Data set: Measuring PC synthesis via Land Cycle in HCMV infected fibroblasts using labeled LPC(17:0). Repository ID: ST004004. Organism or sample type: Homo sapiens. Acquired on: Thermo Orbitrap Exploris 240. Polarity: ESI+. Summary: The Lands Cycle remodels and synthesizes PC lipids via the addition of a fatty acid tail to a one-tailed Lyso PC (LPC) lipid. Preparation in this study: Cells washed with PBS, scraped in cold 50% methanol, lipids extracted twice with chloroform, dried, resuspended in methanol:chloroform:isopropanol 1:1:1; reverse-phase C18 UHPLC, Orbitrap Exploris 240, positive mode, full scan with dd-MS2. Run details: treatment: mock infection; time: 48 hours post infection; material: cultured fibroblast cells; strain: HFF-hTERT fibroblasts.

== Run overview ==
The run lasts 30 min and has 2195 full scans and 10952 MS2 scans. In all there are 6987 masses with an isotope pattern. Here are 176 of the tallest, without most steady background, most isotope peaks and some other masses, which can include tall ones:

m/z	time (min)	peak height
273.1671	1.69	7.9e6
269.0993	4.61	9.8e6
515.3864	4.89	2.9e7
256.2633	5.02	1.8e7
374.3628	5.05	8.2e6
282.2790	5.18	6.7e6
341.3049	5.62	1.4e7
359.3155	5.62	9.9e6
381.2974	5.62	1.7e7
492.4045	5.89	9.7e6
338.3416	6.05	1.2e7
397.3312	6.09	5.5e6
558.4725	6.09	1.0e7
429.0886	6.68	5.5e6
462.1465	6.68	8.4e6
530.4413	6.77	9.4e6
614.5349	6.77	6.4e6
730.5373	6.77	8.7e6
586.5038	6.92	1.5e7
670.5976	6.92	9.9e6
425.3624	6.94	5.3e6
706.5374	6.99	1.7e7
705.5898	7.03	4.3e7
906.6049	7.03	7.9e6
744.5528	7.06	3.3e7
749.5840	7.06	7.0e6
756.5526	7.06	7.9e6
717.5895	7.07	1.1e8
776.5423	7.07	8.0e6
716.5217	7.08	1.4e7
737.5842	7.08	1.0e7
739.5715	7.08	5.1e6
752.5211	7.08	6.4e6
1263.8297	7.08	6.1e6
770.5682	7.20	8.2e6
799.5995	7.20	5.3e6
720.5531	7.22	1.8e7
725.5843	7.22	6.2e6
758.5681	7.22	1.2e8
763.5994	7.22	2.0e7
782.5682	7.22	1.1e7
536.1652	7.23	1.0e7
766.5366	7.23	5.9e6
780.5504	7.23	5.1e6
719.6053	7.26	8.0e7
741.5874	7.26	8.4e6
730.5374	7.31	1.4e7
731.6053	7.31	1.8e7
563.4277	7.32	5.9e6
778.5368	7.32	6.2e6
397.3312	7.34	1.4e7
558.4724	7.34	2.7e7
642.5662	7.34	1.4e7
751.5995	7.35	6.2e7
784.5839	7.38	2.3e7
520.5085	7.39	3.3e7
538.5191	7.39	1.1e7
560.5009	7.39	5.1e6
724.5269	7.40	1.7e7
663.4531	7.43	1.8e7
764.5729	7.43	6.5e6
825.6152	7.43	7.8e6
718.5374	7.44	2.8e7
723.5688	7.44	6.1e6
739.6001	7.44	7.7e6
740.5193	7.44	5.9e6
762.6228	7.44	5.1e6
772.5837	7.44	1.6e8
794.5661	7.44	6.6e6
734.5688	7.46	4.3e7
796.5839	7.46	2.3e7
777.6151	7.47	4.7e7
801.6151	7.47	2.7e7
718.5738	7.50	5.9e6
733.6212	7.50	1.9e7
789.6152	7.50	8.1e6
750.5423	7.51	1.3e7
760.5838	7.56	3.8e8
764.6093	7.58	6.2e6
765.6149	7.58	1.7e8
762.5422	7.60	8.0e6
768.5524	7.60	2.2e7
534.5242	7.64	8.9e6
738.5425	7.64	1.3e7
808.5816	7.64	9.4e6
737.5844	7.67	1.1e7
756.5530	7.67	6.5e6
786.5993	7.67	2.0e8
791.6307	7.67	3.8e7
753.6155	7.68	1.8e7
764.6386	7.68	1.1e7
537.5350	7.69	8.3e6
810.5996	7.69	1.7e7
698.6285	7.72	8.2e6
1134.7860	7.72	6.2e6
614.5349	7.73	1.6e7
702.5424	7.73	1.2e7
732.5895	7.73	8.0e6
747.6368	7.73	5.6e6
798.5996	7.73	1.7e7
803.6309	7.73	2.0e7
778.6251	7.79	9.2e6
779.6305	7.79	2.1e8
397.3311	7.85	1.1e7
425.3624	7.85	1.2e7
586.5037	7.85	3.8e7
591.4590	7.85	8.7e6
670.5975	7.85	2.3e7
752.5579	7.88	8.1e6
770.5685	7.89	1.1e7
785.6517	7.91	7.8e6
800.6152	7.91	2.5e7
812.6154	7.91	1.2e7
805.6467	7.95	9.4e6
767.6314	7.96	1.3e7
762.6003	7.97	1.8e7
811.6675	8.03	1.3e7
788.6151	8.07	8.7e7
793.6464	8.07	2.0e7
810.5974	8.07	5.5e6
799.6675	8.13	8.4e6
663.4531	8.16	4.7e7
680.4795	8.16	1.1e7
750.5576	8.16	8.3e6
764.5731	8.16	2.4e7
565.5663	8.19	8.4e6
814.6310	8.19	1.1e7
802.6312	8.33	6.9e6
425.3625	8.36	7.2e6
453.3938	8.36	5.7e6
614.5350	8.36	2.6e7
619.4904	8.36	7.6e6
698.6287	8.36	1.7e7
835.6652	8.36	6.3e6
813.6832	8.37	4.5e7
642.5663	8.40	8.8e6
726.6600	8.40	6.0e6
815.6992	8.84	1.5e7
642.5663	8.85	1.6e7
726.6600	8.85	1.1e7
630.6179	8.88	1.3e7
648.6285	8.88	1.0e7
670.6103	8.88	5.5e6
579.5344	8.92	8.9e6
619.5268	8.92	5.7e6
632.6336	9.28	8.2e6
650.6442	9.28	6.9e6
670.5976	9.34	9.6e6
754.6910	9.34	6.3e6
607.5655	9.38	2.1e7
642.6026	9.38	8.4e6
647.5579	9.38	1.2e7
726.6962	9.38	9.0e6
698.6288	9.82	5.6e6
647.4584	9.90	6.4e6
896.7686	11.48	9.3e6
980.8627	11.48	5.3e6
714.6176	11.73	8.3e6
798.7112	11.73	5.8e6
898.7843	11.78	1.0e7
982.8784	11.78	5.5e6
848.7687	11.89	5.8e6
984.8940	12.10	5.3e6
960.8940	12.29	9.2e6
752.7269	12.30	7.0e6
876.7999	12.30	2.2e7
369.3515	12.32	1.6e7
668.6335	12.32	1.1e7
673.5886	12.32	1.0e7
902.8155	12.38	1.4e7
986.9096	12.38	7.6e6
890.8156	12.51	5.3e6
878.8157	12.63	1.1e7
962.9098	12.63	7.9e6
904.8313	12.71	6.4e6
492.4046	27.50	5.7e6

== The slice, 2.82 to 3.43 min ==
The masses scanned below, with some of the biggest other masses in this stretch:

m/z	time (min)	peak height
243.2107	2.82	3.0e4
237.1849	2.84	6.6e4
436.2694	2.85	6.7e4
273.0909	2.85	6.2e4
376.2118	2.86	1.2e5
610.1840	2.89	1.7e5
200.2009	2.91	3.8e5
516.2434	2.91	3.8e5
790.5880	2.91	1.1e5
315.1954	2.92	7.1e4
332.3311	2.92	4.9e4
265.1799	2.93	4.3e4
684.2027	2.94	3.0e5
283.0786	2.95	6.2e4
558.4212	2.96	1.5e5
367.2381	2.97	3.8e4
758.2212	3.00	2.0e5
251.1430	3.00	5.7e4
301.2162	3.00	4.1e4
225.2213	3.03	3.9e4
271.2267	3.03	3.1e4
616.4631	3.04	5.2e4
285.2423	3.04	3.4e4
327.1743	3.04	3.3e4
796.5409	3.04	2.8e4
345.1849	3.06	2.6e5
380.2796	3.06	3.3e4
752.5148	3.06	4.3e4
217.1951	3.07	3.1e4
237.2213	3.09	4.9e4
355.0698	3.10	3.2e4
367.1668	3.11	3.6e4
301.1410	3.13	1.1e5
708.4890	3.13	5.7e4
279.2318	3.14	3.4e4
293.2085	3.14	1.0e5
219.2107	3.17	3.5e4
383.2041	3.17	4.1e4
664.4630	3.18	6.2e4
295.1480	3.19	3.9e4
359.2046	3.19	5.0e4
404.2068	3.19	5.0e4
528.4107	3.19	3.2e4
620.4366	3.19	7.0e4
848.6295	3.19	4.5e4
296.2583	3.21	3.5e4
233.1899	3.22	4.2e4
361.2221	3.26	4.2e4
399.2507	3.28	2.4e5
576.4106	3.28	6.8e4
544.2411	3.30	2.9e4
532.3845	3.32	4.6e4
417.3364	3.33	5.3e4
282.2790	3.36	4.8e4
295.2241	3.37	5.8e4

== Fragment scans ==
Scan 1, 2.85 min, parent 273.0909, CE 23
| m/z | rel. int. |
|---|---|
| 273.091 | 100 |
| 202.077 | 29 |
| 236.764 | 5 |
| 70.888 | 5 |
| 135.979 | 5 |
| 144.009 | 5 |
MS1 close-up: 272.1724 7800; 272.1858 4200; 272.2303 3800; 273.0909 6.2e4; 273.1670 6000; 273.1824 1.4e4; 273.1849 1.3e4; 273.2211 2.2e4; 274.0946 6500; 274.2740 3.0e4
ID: Best ion formula, uncertain: C19H13O2+. This scan alone may not settle the call. Estimated probability 0.74.
Chance of each structure for C19H12O2 [M+H]+: alpha-Naphthoflavone, O=c1cc(-c2ccccc2)oc2c1ccc1ccccc12, p=0.10 | none of these, p=0.90
Peaks: 202.077 C16H10+• | 273.091 C19H13O2+ (precursor)

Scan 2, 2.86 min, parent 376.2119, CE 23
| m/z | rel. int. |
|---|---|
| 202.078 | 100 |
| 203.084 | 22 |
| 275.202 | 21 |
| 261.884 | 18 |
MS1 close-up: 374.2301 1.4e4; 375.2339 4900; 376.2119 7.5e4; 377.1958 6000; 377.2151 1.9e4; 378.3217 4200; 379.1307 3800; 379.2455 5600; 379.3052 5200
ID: Best ion formula, uncertain: C21H30NO5+. Another ion of the same compound would help confirm this. Estimated probability 0.56.
Peaks: 202.078 C16H10+•

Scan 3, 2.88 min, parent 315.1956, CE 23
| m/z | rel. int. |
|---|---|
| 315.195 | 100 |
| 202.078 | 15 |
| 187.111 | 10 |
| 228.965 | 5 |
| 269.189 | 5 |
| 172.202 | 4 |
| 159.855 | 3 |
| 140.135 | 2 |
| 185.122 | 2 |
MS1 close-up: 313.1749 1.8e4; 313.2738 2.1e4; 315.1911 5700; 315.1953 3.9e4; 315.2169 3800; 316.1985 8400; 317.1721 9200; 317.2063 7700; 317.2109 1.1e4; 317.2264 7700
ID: Ion formula C20H27O3+; adduct and structure open. This scan alone may not settle the call.

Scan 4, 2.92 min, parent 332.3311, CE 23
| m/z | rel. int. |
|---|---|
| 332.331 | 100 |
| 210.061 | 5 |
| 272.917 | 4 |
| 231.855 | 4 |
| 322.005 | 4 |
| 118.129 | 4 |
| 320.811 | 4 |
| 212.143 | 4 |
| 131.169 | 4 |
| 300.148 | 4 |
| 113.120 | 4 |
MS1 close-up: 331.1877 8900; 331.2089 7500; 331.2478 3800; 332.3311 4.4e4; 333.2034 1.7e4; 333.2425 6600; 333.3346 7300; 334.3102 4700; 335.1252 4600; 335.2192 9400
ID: Ion formula C23H42N+; adduct and structure open. This scan alone may not settle the call.

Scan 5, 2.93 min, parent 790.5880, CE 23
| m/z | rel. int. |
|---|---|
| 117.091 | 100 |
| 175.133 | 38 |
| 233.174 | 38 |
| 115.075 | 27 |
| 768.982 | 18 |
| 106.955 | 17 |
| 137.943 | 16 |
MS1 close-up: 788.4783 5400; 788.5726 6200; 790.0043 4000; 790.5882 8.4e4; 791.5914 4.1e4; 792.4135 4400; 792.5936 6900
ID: [M+NH4]+ of C39H80O14, probably CC(O)COC(C)COC(C)COC(C)COC(C)COC(C)COC(C)COC(C)COC(C)COC(C)COC(C)COC(C)COC(C)CO. Estimated probability 0.73. Likely class: Organooxygen compounds.
Chance of each structure for C39H80O14 [M+NH4]+: CC(O)COC(C)COC(C)COC(C)COC(C)COC(C)COC(C)COC(C)COC(C)COC(C)COC(C)COC(C)COC(C)CO, p=0.73 | none of these, p=0.27
Peaks: 115.075 C6H11O2+ | 117.091 C6H13O2+ | 175.133 C9H19O3+ | 233.174 C12H25O4+

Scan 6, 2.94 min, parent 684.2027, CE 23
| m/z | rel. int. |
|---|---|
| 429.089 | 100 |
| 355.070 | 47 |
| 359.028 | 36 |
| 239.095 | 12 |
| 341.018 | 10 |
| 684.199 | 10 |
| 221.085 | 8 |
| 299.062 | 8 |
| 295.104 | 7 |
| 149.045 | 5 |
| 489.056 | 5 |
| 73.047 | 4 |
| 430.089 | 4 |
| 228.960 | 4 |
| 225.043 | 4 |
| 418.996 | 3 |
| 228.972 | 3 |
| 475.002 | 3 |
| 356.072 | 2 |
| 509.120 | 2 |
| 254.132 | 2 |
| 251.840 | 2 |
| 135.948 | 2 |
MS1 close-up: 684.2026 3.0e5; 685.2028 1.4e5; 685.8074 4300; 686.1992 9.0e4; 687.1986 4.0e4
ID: Reads as siloxane background ion. Estimated probability 0.95.

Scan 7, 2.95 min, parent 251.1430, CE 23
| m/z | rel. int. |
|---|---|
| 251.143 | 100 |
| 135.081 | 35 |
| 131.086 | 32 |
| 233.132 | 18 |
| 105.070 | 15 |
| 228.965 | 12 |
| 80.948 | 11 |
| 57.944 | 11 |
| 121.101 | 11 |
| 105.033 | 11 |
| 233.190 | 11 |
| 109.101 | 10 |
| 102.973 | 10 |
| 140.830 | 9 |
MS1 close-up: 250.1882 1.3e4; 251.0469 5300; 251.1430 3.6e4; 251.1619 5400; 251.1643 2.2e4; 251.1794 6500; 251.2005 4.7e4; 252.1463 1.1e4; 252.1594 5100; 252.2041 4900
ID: Best ion formula, uncertain: C18H19O+. Estimated probability 0.73. The spectrum may be mixed.
Peaks: 105.033 C7H5O+ | 105.070 C8H9+ | 109.101 C8H13+ | 121.101 C9H13+ | 131.086 C10H11+ | 135.081 C9H11O+ | 233.132 C18H17+ loss of H2O | 251.143 C18H19O+ (precursor)

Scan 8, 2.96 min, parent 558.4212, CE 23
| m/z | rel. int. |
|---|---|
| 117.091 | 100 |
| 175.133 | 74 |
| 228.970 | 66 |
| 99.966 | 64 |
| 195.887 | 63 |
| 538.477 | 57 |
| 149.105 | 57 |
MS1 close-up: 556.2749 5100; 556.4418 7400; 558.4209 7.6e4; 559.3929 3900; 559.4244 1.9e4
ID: Ion formula C27H60NO10+; adduct and structure open. This scan alone may not settle the call. Much of the strong signal is not assigned to this ion.

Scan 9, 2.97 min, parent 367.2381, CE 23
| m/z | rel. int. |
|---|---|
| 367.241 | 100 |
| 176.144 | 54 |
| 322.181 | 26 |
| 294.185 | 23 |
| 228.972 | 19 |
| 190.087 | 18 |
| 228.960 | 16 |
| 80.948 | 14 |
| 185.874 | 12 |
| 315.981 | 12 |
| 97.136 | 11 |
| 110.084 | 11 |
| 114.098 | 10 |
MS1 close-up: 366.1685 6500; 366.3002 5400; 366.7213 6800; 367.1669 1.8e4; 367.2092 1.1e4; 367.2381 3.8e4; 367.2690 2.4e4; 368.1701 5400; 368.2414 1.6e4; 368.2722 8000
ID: Precursor loses C2H7N to 322.181. Ranked ion formulas (unconfirmed): C23H31N2O2+ 0.60. If right, neutral C23H30N2O2, [M+H]+. If C23H31N2O2+: fragment formulas: 322.181 C21H24NO2+, 294.185 C20H24NO+, 190.087 C11H12NO2+, 176.144 C12H18N+. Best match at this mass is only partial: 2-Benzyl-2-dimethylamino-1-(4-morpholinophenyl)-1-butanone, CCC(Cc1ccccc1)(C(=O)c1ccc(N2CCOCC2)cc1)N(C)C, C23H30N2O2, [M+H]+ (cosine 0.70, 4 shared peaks). The spectrum may be mixed.

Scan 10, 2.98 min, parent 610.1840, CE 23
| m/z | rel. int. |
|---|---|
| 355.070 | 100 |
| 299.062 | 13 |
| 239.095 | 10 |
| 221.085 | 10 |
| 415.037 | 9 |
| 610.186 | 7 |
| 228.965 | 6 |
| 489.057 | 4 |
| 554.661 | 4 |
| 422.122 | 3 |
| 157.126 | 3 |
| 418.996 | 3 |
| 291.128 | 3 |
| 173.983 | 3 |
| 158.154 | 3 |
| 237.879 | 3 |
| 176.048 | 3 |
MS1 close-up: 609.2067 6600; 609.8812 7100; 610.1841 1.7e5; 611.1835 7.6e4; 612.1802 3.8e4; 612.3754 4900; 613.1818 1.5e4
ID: Reads as siloxane background ion. Estimated probability 0.95.

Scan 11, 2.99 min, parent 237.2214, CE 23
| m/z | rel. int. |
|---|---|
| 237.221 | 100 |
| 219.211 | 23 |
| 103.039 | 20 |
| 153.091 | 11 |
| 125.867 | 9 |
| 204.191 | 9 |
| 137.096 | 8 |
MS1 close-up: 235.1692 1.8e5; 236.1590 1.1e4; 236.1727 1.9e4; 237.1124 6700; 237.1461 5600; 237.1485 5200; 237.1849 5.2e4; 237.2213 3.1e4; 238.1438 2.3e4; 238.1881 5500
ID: Best ion formula, uncertain: C16H29O+. The spectrum may be mixed.

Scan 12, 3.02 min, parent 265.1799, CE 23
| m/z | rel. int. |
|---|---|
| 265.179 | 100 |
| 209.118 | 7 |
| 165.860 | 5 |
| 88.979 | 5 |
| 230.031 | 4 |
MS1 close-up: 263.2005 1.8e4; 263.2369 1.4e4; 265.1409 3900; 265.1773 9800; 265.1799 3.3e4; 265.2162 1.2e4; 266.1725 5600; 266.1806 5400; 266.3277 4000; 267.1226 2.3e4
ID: Best ion formula, uncertain: C16H25O3+.

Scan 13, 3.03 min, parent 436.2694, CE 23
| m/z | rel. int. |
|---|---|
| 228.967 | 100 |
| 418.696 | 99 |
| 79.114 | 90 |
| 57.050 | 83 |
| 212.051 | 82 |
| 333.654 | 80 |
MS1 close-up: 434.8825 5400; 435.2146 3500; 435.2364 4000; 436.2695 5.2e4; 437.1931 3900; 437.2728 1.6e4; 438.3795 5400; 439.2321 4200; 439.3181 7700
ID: Best ion formula, uncertain: C24H38NO6+. Another ion of the same compound would help confirm this. Much of the strong signal is not assigned to this ion.

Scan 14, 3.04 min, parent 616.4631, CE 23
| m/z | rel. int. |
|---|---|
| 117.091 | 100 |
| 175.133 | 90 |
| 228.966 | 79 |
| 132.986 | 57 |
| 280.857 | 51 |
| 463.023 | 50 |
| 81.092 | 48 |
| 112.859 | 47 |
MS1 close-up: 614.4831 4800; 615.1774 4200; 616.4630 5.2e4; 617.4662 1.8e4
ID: Ion formula C30H66NO11+; adduct and structure open. This scan alone may not settle the call. Much of the strong signal is not assigned to this ion.

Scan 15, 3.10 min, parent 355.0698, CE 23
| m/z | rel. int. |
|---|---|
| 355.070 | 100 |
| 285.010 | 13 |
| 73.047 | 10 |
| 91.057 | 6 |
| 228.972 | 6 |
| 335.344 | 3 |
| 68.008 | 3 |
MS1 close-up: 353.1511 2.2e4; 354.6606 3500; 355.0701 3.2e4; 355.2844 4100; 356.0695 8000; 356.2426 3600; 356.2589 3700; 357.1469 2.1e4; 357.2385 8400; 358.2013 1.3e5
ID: Reads as siloxane background ion. Estimated probability 0.95.

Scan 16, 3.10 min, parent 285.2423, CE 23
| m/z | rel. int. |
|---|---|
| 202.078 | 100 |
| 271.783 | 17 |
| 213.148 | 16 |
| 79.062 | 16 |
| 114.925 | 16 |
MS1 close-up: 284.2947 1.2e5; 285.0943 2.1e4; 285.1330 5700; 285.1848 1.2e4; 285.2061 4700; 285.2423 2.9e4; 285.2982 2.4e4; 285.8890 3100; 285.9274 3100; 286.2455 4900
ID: Best ion formula, uncertain: C17H33O3+. The spectrum may be mixed.

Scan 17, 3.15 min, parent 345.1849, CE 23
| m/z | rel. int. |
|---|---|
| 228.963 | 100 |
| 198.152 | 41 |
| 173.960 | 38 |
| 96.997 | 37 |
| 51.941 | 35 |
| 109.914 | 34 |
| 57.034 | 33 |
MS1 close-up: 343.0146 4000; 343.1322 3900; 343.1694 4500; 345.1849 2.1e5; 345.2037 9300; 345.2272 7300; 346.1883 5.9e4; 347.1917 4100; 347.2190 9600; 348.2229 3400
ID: Best ion formula, uncertain: C24H25O2+. This scan alone may not settle the call.

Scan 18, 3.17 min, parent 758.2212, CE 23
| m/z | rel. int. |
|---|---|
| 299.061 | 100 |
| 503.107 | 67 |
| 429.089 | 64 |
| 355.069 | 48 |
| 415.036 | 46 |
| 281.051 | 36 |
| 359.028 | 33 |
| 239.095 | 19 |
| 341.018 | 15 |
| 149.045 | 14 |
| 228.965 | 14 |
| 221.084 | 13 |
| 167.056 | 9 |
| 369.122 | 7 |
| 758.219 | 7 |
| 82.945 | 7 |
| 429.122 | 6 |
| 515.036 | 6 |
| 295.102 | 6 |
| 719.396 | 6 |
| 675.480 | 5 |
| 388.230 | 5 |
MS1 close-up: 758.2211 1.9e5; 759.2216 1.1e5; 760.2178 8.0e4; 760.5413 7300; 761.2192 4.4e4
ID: No formula scored well. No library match.

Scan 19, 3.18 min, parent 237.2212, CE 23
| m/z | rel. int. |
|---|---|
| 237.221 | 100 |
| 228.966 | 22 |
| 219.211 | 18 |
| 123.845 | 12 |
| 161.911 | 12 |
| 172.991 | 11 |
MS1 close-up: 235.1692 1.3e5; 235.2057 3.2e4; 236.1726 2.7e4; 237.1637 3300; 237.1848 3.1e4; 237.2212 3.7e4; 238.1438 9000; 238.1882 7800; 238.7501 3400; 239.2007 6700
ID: Best ion formula, uncertain: C16H29O+.

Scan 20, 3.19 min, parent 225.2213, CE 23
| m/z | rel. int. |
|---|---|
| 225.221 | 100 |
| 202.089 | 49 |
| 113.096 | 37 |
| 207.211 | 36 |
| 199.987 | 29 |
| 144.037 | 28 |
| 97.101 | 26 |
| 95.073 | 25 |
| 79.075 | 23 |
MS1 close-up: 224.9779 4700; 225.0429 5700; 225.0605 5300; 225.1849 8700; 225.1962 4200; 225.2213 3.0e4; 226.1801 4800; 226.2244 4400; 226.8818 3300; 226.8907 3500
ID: Best ion formula, uncertain: C15H29O+. This scan alone may not settle the call.

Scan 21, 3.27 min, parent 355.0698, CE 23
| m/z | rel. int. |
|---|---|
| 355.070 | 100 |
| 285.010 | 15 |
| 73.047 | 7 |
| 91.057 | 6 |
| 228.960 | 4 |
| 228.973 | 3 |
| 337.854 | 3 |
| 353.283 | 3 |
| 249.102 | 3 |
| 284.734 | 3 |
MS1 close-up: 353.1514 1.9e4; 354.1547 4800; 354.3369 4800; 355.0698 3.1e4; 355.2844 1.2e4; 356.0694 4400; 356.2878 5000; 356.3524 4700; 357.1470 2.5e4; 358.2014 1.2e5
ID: Reads as siloxane background ion. Estimated probability 0.95.

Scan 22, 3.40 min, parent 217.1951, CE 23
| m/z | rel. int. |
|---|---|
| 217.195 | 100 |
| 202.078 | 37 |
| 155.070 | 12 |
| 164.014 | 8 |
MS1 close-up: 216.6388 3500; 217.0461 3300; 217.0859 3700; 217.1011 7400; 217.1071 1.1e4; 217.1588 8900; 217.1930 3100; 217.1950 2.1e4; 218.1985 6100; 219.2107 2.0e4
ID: Best ion formula, uncertain: C16H25+. Another ion of the same compound would help confirm this. The spectrum may be mixed.

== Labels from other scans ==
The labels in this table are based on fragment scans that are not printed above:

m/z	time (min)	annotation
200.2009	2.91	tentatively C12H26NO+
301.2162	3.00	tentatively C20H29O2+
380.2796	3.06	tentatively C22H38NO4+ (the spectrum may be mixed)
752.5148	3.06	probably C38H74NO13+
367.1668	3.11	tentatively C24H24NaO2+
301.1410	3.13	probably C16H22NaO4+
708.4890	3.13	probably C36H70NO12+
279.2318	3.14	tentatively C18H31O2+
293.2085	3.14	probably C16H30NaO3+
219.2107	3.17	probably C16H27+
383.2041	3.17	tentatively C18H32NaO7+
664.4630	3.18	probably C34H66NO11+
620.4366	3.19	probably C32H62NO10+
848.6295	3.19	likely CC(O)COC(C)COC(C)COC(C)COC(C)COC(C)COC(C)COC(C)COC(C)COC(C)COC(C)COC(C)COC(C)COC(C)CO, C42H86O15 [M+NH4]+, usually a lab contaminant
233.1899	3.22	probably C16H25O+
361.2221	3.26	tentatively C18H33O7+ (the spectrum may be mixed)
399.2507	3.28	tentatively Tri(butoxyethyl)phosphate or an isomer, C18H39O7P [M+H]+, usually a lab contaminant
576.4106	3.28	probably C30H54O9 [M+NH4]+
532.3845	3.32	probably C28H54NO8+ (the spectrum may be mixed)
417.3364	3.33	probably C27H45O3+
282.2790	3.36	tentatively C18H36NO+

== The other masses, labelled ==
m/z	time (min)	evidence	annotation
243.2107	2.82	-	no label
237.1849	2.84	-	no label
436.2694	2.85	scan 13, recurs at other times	tentatively C24H38NO6+ (the spectrum may be mixed) (perhaps background, or a peak's tail)
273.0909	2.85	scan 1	tentatively C19H13O2+
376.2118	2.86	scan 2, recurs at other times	tentatively C21H30NO5+ (perhaps background, or a peak's tail)
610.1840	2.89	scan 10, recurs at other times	probably a siloxane background ion (perhaps background, or a peak's tail)
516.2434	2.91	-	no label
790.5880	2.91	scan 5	likely CC(O)COC(C)COC(C)COC(C)COC(C)COC(C)COC(C)COC(C)COC(C)COC(C)COC(C)COC(C)COC(C)CO, C39H80O14 [M+NH4]+, usually a lab contaminant
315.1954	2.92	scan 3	probably C20H27O3+
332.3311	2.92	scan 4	probably C23H42N+
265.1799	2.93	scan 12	tentatively C16H25O3+
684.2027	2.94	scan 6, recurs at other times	probably a siloxane background ion (perhaps background, or a peak's tail)
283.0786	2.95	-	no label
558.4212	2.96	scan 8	probably C27H60NO10+ (the spectrum may be mixed)
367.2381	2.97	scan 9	no label
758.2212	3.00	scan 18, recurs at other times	no label (perhaps background, or a peak's tail)
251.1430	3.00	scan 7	tentatively C18H19O+ (the spectrum may be mixed)
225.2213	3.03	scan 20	tentatively C15H29O+
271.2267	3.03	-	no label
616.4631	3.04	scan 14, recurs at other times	probably C30H66NO11+ (the spectrum may be mixed) (perhaps background, or a peak's tail)
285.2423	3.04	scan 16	tentatively C17H33O3+ (the spectrum may be mixed)
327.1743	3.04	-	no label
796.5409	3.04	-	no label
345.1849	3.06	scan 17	tentatively C24H25O2+
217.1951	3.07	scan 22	tentatively C16H25+ (the spectrum may be mixed)
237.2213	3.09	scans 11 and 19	tentatively C16H29O+ (the spectrum may be mixed)
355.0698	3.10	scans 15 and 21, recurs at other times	probably a siloxane background ion (perhaps background, or a peak's tail)
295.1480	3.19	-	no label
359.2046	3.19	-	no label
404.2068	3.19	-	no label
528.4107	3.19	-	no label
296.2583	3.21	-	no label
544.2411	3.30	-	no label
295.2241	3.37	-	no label